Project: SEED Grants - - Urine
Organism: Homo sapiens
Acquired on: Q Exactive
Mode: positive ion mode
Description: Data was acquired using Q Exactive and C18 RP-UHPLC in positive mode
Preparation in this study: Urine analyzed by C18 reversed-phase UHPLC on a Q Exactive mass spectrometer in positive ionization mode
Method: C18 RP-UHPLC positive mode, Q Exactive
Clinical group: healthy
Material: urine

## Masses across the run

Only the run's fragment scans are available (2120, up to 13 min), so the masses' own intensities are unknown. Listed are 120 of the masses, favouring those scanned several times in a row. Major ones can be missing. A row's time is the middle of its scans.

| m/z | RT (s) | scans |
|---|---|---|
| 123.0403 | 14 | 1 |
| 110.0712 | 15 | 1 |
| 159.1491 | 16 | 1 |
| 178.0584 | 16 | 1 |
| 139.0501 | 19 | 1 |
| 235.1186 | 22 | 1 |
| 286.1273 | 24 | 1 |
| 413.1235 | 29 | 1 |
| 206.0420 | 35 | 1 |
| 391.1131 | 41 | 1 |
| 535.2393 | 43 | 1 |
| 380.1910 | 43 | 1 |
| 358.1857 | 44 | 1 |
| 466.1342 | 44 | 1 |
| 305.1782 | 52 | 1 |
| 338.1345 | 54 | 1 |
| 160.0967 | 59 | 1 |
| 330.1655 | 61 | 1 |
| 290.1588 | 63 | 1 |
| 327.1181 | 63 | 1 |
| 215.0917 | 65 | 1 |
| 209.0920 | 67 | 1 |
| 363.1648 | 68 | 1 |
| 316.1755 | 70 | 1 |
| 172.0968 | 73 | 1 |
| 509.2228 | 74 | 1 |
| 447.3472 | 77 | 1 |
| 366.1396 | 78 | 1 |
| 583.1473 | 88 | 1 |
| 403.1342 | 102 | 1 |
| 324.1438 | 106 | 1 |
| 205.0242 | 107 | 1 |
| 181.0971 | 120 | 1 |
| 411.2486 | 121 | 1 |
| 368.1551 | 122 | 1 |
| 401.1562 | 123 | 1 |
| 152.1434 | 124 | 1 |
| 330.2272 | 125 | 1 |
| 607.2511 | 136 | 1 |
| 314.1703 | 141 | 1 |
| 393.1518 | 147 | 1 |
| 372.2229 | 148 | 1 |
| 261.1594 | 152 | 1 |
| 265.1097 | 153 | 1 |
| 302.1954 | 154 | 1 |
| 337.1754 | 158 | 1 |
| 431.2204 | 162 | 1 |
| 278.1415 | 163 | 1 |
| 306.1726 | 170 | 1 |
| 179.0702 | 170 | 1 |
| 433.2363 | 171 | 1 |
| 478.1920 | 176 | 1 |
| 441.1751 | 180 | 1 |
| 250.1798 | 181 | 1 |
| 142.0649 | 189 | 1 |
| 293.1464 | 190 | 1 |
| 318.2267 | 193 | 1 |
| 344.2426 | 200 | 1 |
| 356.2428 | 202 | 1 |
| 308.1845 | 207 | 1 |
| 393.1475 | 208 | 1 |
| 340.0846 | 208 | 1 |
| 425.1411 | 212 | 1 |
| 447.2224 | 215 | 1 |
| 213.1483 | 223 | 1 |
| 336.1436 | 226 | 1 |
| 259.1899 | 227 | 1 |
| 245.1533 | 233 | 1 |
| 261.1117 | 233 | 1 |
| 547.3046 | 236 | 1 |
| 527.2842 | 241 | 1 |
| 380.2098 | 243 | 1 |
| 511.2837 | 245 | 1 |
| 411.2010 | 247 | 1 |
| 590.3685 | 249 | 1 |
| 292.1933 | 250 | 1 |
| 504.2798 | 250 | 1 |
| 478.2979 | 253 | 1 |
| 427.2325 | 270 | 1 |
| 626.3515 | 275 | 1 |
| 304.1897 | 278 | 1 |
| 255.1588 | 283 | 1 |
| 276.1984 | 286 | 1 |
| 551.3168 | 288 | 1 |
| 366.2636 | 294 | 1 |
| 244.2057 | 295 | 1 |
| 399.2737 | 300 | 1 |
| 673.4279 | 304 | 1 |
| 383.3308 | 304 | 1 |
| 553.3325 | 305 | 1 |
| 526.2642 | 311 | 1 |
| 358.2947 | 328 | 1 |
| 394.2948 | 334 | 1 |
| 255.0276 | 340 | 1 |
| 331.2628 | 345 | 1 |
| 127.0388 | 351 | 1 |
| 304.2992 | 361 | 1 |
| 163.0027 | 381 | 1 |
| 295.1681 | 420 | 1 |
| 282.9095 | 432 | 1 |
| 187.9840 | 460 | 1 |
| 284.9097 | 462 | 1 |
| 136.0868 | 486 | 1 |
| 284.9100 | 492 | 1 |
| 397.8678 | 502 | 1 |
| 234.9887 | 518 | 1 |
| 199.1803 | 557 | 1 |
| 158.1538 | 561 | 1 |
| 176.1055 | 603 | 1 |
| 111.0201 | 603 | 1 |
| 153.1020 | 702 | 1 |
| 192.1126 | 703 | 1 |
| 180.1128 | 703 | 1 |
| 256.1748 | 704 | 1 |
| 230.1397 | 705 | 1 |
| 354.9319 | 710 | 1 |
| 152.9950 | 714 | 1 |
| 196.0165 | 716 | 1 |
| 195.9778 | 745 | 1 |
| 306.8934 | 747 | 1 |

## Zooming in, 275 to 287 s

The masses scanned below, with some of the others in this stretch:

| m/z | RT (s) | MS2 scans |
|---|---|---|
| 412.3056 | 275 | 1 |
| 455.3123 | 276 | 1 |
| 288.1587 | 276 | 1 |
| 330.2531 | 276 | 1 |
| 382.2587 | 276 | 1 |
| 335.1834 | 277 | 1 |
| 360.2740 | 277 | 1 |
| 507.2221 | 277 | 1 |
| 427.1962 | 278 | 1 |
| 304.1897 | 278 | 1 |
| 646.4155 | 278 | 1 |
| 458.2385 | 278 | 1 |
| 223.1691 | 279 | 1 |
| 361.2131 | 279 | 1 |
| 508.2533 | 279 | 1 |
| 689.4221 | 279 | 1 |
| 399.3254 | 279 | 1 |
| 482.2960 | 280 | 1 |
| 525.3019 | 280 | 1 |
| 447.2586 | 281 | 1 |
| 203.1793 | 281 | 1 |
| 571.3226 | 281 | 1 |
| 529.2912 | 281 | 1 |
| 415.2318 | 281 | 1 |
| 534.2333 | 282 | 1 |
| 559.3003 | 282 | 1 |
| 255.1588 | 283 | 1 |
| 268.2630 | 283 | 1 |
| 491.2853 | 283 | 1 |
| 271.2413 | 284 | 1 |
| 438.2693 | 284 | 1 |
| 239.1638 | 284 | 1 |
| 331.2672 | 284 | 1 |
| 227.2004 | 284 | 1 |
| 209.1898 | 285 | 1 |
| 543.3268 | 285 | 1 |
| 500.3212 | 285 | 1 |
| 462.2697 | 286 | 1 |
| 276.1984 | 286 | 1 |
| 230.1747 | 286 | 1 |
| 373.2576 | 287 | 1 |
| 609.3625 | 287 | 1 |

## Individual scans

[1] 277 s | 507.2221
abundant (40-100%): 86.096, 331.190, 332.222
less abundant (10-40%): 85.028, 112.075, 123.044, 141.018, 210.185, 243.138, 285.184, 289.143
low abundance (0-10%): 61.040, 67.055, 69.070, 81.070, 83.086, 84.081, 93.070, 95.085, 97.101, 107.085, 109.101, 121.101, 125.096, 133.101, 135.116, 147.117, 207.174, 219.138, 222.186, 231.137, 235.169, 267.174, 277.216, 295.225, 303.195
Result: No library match. No formula scored well. Precursor loses C6H8O6 to 331.190. Small ions: 123.044 C7H7O2+, 112.075 C6H10NO+, 95.085 C7H11+, 86.096 C5H12N+, 85.028 C4H5O2+, 84.081 C5H10N+, 69.070 C5H9+. Possible markers: 86.096 (leucine or isoleucine immonium).

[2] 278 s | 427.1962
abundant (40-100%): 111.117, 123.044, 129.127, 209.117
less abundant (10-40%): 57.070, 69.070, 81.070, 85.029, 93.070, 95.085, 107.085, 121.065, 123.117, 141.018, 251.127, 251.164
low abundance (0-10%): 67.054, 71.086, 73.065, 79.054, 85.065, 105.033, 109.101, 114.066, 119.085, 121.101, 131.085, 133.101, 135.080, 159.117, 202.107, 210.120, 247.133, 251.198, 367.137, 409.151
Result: Likely formula C21H30O9 ([M+H]+, ion C21H31O9+).
Peaks: 57.070 C4H9+ | 69.070 C5H9+ | 71.086 C5H11+ | 73.065 C4H9O+ | 79.054 C6H7+ | 81.070 C6H9+ | 85.029 C4H5O2+ | 85.065 C5H9O+ | 93.070 C7H9+ | 95.085 C7H11+ | 107.085 C8H11+ | 109.101 C8H13+ | 111.117 C8H15+ | 119.085 C9H11+ | 121.065 C8H9O+ | 121.101 C9H13+ | 123.044 C7H7O2+ | 123.117 C9H15+ | 129.127 C8H17O+ | 131.085 C10H11+ | 133.101 C10H13+ | 141.018 C6H5O4+ | 159.117 C12H15+ | 209.117 C12H17O3+ | 251.127 C14H19O4+ loss of C7H12O5 | 251.164 C15H23O3+ loss of C6H8O6 | 367.137 C18H23O8+ loss of C3H8O

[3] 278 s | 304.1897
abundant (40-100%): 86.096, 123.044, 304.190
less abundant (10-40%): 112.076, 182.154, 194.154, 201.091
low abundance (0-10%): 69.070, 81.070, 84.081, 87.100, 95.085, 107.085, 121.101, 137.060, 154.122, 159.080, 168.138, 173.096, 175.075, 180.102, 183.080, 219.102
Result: Composition C18H26NO3+; not identified further.
Peaks: 69.070 C5H9+ | 84.081 C5H10N+ | 86.096 C5H12N+ | 112.076 C6H10NO+ loss of C12H16O2 | 123.044 C7H7O2+ loss of C11H19NO | 159.080 C11H11O+ loss of C7H15NO2 | 168.138 C10H18NO+ loss of C8H8O2 | 182.154 C11H20NO+ loss of C7H6O2 | 194.154 C12H20NO+ loss of C6H6O2 | 201.091 C13H13O2+ loss of C5H13NO | 219.102 C13H15O3+ loss of C5H11N | 304.190 C18H26NO3+ precursor

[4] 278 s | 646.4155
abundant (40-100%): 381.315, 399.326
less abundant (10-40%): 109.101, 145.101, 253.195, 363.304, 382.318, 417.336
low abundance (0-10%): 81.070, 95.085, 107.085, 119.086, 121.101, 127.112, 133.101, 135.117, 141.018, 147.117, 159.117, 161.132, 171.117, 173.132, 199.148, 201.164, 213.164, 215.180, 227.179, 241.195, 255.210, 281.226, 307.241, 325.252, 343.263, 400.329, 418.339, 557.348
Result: Likely formula C33H56O11 ([M+NH4]+, ion C33H60NO11+).

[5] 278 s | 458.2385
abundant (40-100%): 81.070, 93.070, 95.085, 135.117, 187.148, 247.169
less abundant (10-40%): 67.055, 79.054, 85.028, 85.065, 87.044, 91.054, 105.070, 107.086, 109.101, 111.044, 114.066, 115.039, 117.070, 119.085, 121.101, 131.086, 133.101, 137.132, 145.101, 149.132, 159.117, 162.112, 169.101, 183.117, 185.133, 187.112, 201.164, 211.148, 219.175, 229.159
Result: Best ion formula, uncertain: C22H36NO9+.
Peaks: 67.055 C5H7+ | 79.054 C6H7+ | 81.070 C6H9+ | 85.028 C4H5O2+ | 85.065 C5H9O+ | 87.044 C4H7O2+ | 91.054 C7H7+ | 93.070 C7H9+ | 95.085 C7H11+ | 105.070 C8H9+ | 107.086 C8H11+ | 109.101 C8H13+ | 111.044 C6H7O2+ | 115.039 C5H7O3+ | 117.070 C9H9+ | 119.085 C9H11+ | 121.101 C9H13+ | 131.086 C10H11+ | 133.101 C10H13+ | 135.117 C10H15+ | 137.132 C10H17+ | 145.101 C11H13+ | 149.132 C11H17+ | 159.117 C12H15+ | 162.112 C7H16NO3+ | 169.101 C13H13+ | 183.117 C14H15+ | 185.133 C14H17+ | 187.112 C13H15O+ | 187.148 C14H19+ | 201.164 C15H21+ | 211.148 C16H19+ | 219.175 C15H23O+ | 229.159 C16H21O+ | 247.169 C16H23O2+

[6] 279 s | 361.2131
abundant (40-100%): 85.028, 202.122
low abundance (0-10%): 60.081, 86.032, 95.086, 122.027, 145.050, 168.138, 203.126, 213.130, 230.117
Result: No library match. Formula candidates: C20H29N2O4+, score 0.08. Small ions: 168.138 C10H18NO+, 85.028 C4H5O2+, 60.081 C3H10N+. Possible markers: 85.028 (the acylcarnitine marker).

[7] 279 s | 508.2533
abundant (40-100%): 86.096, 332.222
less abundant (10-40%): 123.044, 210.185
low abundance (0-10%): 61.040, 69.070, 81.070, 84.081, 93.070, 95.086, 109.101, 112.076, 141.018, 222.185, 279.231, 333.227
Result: Likely formula C26H37NO9 ([M+H]+, ion C26H38NO9+).
Peaks: 84.081 C5H10N+ | 86.096 C5H12N+ | 112.076 C6H10NO+ | 123.044 C7H7O2+ | 210.185 C13H24NO+ | 222.185 C14H24NO+ | 332.222 C20H30NO3+ loss of C6H8O6

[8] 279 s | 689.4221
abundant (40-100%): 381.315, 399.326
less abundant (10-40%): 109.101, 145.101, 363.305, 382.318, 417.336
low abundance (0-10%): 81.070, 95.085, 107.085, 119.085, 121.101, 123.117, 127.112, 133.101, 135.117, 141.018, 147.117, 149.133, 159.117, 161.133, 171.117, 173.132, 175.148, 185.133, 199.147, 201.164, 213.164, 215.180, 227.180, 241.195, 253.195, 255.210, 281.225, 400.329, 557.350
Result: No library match. No formula scored well. Small ions: 159.117 C12H15+, 145.101 C11H13+, 141.018 C6H5O4+, 127.112 C8H15O+, 109.101 C8H13+, 107.085 C8H11+, 95.085 C7H11+, 81.070 C6H9+.

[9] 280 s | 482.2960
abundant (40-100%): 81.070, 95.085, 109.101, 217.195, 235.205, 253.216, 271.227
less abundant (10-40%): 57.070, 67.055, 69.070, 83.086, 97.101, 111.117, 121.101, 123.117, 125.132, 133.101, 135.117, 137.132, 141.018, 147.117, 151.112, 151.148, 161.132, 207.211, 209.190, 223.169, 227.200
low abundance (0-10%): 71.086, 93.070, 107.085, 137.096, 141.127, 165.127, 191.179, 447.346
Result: Likely formula C22H40O10 ([M+NH4]+, ion C22H44NO10+). Likely class: Fatty Acyls.
Peaks: 57.070 C4H9+ | 67.055 C5H7+ | 69.070 C5H9+ | 71.086 C5H11+ | 81.070 C6H9+ | 83.086 C6H11+ | 93.070 C7H9+ | 95.085 C7H11+ | 97.101 C7H13+ | 107.085 C8H11+ | 109.101 C8H13+ | 111.117 C8H15+ | 121.101 C9H13+ | 123.117 C9H15+ | 125.132 C9H17+ | 133.101 C10H13+ | 135.117 C10H15+ | 137.096 C9H13O+ | 137.132 C10H17+ | 141.018 C6H5O4+ | 141.127 C9H17O+ | 147.117 C11H15+ | 151.112 C10H15O+ | 151.148 C11H19+ | 161.132 C12H17+ | 165.127 C11H17O+ | 191.179 C14H23+ | 207.211 C15H27+ | 209.190 C14H25O+ | 217.195 C16H25+ | 223.169 C14H23O2+ | 227.200 C14H27O2+ | 235.205 C16H27O+ | 253.216 C16H29O2+ | 271.227 C16H31O3+

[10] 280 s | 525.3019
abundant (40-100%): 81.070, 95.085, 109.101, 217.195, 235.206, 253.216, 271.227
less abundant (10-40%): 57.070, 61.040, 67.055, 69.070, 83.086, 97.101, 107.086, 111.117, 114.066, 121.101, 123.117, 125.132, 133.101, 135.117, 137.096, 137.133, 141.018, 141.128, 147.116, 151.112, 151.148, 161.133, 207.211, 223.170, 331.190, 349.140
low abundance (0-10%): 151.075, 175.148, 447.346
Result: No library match. Formula candidates: C24H41N6O7+, score 0.17. Small ions: 161.133 C12H17+, 151.148 C11H19+, 151.112 C10H15O+, 147.116 C11H15+, 141.128 C9H17O+, 137.133 C10H17+, 137.096 C9H13O+, 135.117 C10H15+, 133.101 C10H13+, 125.132 C9H17+, 123.117 C9H15+, 121.101 C9H13+, 114.066 C4H8N3O+, 111.117 C8H15+, 109.101 C8H13+, 107.086 C8H11+, 97.101 C7H13+, 95.085 C7H11+, 83.086 C6H11+, 81.070 C6H9+, 69.070 C5H9+, 67.055 C5H7+, 57.070 C4H9+.

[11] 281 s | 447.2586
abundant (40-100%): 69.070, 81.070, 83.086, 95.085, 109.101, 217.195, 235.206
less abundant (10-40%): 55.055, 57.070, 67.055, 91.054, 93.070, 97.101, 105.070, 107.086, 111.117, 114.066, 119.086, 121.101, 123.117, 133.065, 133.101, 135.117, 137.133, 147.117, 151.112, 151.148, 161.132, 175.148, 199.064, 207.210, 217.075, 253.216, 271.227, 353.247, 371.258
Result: Best ion formula, uncertain: C22H39O9+.
Peaks: 55.055 C4H7+ | 57.070 C4H9+ | 67.055 C5H7+ | 69.070 C5H9+ | 81.070 C6H9+ | 83.086 C6H11+ | 91.054 C7H7+ | 93.070 C7H9+ | 95.085 C7H11+ | 97.101 C7H13+ | 105.070 C8H9+ | 107.086 C8H11+ | 109.101 C8H13+ | 111.117 C8H15+ | 119.086 C9H11+ | 121.101 C9H13+ | 123.117 C9H15+ | 133.065 C9H9O+ | 133.101 C10H13+ | 135.117 C10H15+ | 137.133 C10H17+ | 147.117 C11H15+ | 151.112 C10H15O+ | 151.148 C11H19+ | 161.132 C12H17+ | 175.148 C13H19+ | 207.210 C15H27+ | 217.195 C16H25+ | 235.206 C16H27O+ | 253.216 C16H29O2+ loss of C6H10O7 | 271.227 C16H31O3+ loss of C6H8O6

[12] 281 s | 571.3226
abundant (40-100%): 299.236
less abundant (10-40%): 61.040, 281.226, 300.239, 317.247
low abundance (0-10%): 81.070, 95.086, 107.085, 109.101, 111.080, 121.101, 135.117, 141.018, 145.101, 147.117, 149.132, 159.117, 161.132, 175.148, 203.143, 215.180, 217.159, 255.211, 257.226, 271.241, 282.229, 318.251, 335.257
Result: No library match. Formula candidates: C28H47N2O10+, score 0.17. Small ions: 111.080 C7H11O+.

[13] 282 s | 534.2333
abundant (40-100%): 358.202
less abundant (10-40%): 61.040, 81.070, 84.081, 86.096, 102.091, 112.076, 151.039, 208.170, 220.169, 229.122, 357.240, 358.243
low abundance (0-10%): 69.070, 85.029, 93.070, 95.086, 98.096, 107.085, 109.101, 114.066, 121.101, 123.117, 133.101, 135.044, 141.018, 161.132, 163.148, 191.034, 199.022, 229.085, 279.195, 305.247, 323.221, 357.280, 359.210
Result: Best ion formula, uncertain: C27H36NO10+.
Peaks: 69.070 C5H9+ | 81.070 C6H9+ | 84.081 C5H10N+ | 85.029 C4H5O2+ | 86.096 C5H12N+ | 93.070 C7H9+ | 95.086 C7H11+ | 98.096 C6H12N+ | 102.091 C5H12NO+ | 107.085 C8H11+ | 109.101 C8H13+ | 112.076 C6H10NO+ | 121.101 C9H13+ | 133.101 C10H13+ | 135.044 C8H7O2+ | 141.018 C6H5O4+ | 151.039 C8H7O3+ | 161.132 C12H17+ | 163.148 C12H19+ | 191.034 C10H7O4+ | 208.170 C13H22NO+ | 220.169 C14H22NO+ | 229.085 C14H13O3+ | 229.122 C15H17O2+ | 323.221 C19H31O4+ | 358.202 C21H28NO4+ loss of C6H8O6

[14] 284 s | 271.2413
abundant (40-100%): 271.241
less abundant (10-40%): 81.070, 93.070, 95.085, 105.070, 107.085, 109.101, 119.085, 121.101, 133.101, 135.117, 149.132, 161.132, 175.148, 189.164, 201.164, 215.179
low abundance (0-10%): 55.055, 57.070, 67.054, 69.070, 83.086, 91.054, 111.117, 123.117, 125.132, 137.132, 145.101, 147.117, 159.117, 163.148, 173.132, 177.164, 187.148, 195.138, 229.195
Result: Composition C20H31+; not identified further.
Peaks: 55.055 C4H7+ | 57.070 C4H9+ | 67.054 C5H7+ | 69.070 C5H9+ | 81.070 C6H9+ loss of C14H22 | 83.086 C6H11+ loss of C14H20 | 91.054 C7H7+ loss of C13H24 | 93.070 C7H9+ loss of C13H22 | 95.085 C7H11+ loss of C13H20 | 105.070 C8H9+ loss of C12H22 | 107.085 C8H11+ loss of C12H20 | 109.101 C8H13+ loss of C12H18 | 111.117 C8H15+ loss of C12H16 | 119.085 C9H11+ loss of C11H20 | 121.101 C9H13+ loss of C11H18 | 123.117 C9H15+ loss of C11H16 | 125.132 C9H17+ loss of C11H14 | 133.101 C10H13+ loss of C10H18 | 135.117 C10H15+ loss of C10H16 | 137.132 C10H17+ loss of C10H14 | 145.101 C11H13+ loss of C9H18 | 147.117 C11H15+ loss of C9H16 | 149.132 C11H17+ loss of C9H14 | 159.117 C12H15+ loss of C8H16 | 161.132 C12H17+ loss of C8H14 | 163.148 C12H19+ loss of C8H12 | 173.132 C13H17+ loss of C7H14 | 175.148 C13H19+ loss of C7H12 | 177.164 C13H21+ loss of C7H10 | 187.148 C14H19+ loss of C6H12 | 189.164 C14H21+ loss of C6H10 | 201.164 C15H21+ loss of C5H10 | 215.179 C16H23+ loss of C4H8 | 229.195 C17H25+ loss of C3H6 | 271.241 C20H31+ precursor

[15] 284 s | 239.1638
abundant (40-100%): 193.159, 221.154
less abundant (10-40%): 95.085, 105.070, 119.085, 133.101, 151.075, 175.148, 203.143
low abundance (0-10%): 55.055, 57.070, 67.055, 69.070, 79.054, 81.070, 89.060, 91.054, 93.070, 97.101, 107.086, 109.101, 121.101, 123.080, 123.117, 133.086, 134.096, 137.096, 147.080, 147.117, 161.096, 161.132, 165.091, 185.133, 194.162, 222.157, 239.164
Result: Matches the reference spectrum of 3,4-Dimethyl-5-pentyl-2-furanpropanoic acid. Formula C14H22O3, ion [M+H]+, structure CCCCCc1oc(CCC(=O)O)c(C)c1C. Belongs to Lipids and lipid-like molecules / Fatty Acyls.
Peaks: 57.070 C4H9+ from *CCCC | 67.055 C5H7+ loss of C9H16O3 | 69.070 C5H9+ loss of C9H14O3 | 79.054 C6H7+ loss of C8H16O3 | 81.070 C6H9+ loss of C8H14O3 | 91.054 C7H7+ loss of C7H16O3 | 93.070 C7H9+ loss of C7H14O3 | 95.085 C7H11+ loss of C7H12O3 | 105.070 C8H9+ loss of C6H14O3 | 107.086 C8H11+ loss of C6H12O3 | 109.101 C8H13+ loss of C6H10O3 | 119.085 C9H11+ loss of C5H12O3 | 123.080 C8H11O+ loss of C6H12O2 | 123.117 C9H15+ loss of C5H8O3 | 133.101 C10H13+ loss of C4H10O3 | 137.096 C9H13O+ loss of C5H10O2 | 147.117 C11H15+ loss of C3H8O3 | 151.075 C9H11O2+ loss of C5H12O | 165.091 C10H13O2+ loss of C4H10O | 175.148 C13H19+ loss of CH2O2 + H2O | 193.159 C13H21O+ loss of CH2O2 | 203.143 C14H19O+ loss of 2 H2O | 221.154 C14H21O2+ loss of H2O | 239.164 C14H23O3+ precursor

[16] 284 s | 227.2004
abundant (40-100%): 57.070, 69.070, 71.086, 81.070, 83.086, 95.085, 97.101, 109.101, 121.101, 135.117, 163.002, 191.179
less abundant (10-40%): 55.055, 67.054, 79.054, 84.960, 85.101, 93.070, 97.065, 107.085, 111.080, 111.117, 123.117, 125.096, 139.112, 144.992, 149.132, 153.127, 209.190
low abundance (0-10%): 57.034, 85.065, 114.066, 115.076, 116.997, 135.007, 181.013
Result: Composition C14H27O2+; not identified further.
Peaks: 55.055 C4H7+ loss of C10H20O2 | 57.034 C3H5O+ loss of C11H22O | 57.070 C4H9+ loss of C10H18O2 | 67.054 C5H7+ loss of C9H20O2 | 69.070 C5H9+ loss of C9H18O2 | 71.086 C5H11+ loss of C9H16O2 | 79.054 C6H7+ | 81.070 C6H9+ loss of C8H18O2 | 83.086 C6H11+ loss of C8H16O2 | 85.065 C5H9O+ loss of C9H18O | 85.101 C6H13+ loss of C8H14O2 | 93.070 C7H9+ | 95.085 C7H11+ loss of C7H16O2 | 97.065 C6H9O+ loss of C8H18O | 97.101 C7H13+ loss of C7H14O2 | 107.085 C8H11+ | 109.101 C8H13+ loss of C6H14O2 | 111.080 C7H11O+ loss of C7H16O | 111.117 C8H15+ loss of C6H12O2 | 115.076 C6H11O2+ loss of C8H16 | 121.101 C9H13+ | 123.117 C9H15+ loss of C5H12O2 | 125.096 C8H13O+ loss of C6H14O | 139.112 C9H15O+ loss of C5H12O | 149.132 C11H17+ | 153.127 C10H17O+ loss of C4H10O | 191.179 C14H23+ loss of 2 H2O | 209.190 C14H25O+ loss of H2O

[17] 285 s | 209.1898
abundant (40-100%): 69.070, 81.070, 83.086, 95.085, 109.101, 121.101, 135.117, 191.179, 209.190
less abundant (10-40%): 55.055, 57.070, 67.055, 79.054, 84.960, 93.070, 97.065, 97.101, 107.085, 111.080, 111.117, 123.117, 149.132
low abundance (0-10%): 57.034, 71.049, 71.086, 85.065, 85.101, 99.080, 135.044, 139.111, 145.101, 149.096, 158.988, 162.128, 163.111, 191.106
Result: Composition C14H25O+; not identified further. Likely class: Fatty Acyls.
Peaks: 55.055 C4H7+ loss of C10H18O | 57.034 C3H5O+ loss of C11H20 | 57.070 C4H9+ loss of C10H16O | 67.055 C5H7+ loss of C9H18O | 69.070 C5H9+ loss of C9H16O | 71.049 C4H7O+ loss of C10H18 | 71.086 C5H11+ loss of C9H14O | 79.054 C6H7+ loss of C8H18O | 81.070 C6H9+ loss of C8H16O | 83.086 C6H11+ loss of C8H14O | 85.065 C5H9O+ loss of C9H16 | 85.101 C6H13+ loss of C8H12O | 93.070 C7H9+ loss of C7H16O | 95.085 C7H11+ loss of C7H14O | 97.065 C6H9O+ loss of C8H16 | 97.101 C7H13+ loss of C7H12O | 99.080 C6H11O+ loss of C8H14 | 107.085 C8H11+ loss of C6H14O | 109.101 C8H13+ loss of C6H12O | 111.080 C7H11O+ loss of C7H14 | 111.117 C8H15+ loss of C6H10O | 121.101 C9H13+ loss of C5H12O | 123.117 C9H15+ loss of C5H10O | 135.117 C10H15+ loss of C4H10O | 139.111 C9H15O+ loss of C5H10 | 149.132 C11H17+ loss of C3H8O | 191.179 C14H23+ loss of H2O | 209.190 C14H25O+ precursor

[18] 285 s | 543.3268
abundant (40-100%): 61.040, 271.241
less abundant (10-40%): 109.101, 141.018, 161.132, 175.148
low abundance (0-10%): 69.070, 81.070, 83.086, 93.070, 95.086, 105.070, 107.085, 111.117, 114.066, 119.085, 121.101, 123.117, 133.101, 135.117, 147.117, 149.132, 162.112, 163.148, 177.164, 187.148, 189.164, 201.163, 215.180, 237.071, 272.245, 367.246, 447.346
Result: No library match. Formula candidates: C27H47N2O9+, score 0.60. Assuming C27H47N2O9+: fragments: 271.241 C20H31+, 215.180 C16H23+, 201.163 C15H21+, 187.148 C14H19+, 175.148 C13H19+, 163.148 C12H19+, 162.112 C7H16NO3+, 161.132 C12H17+, 149.132 C11H17+, 141.018 C6H5O4+, 133.101 C10H13+, 121.101 C9H13+, 119.085 C9H11+, 109.101 C8H13+, 107.085 C8H11+, 95.086 C7H11+, 81.070 C6H9+.

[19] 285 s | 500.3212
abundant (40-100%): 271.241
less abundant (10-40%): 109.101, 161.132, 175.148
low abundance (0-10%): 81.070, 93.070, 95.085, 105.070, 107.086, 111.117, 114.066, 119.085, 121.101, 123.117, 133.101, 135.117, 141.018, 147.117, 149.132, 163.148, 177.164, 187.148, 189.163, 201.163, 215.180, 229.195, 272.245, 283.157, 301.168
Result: Likely formula C26H42O8 ([M+NH4]+, ion C26H46NO8+).
Peaks: 81.070 C6H9+ | 95.085 C7H11+ | 109.101 C8H13+ | 121.101 C9H13+ | 141.018 C6H5O4+ | 149.132 C11H17+ | 161.132 C12H17+ | 175.148 C13H19+ | 187.148 C14H19+ | 189.163 C14H21+ | 215.180 C16H23+ | 271.241 C20H31+

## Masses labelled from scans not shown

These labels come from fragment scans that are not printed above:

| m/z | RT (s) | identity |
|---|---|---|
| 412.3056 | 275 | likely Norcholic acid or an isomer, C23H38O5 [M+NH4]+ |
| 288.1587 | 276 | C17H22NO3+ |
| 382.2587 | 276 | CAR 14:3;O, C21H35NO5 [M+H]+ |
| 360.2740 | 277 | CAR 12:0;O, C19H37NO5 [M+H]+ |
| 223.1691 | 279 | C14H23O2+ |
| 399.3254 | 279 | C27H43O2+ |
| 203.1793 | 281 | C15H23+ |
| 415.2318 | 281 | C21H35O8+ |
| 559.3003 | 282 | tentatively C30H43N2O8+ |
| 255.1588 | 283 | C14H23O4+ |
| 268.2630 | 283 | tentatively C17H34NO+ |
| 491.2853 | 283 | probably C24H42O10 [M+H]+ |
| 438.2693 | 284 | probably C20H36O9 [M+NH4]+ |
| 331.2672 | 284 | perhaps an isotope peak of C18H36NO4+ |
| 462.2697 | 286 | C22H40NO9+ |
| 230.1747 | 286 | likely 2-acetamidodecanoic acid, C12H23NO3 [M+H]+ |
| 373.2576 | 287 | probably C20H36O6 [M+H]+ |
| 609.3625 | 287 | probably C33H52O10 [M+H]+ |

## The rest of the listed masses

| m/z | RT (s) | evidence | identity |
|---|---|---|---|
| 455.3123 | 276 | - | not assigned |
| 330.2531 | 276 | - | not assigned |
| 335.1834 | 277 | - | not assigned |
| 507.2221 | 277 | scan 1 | not assigned |
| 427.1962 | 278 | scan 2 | probably C21H30O9 [M+H]+ |
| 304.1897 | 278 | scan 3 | C18H26NO3+ |
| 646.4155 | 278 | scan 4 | probably C33H56O11 [M+NH4]+ |
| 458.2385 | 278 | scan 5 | tentatively C22H36NO9+ |
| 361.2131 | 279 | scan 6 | not assigned |
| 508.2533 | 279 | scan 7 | probably C26H37NO9 [M+H]+ |
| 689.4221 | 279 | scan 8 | not assigned |
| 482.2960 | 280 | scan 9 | probably C22H40O10 [M+NH4]+ |
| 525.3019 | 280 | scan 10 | not assigned |
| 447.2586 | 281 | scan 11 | tentatively C22H39O9+ |
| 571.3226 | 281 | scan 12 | not assigned |
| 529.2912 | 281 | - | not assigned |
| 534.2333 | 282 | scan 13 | tentatively C27H36NO10+ |
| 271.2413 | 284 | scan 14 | C20H31+ |
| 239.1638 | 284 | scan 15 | putatively 3,4-Dimethyl-5-pentyl-2-furanpropanoic acid, C14H22O3 [M+H]+ |
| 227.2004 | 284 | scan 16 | C14H27O2+ |
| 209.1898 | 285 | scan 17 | C14H25O+ |
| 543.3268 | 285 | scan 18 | not assigned |
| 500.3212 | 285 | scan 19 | probably C26H42O8 [M+NH4]+ |
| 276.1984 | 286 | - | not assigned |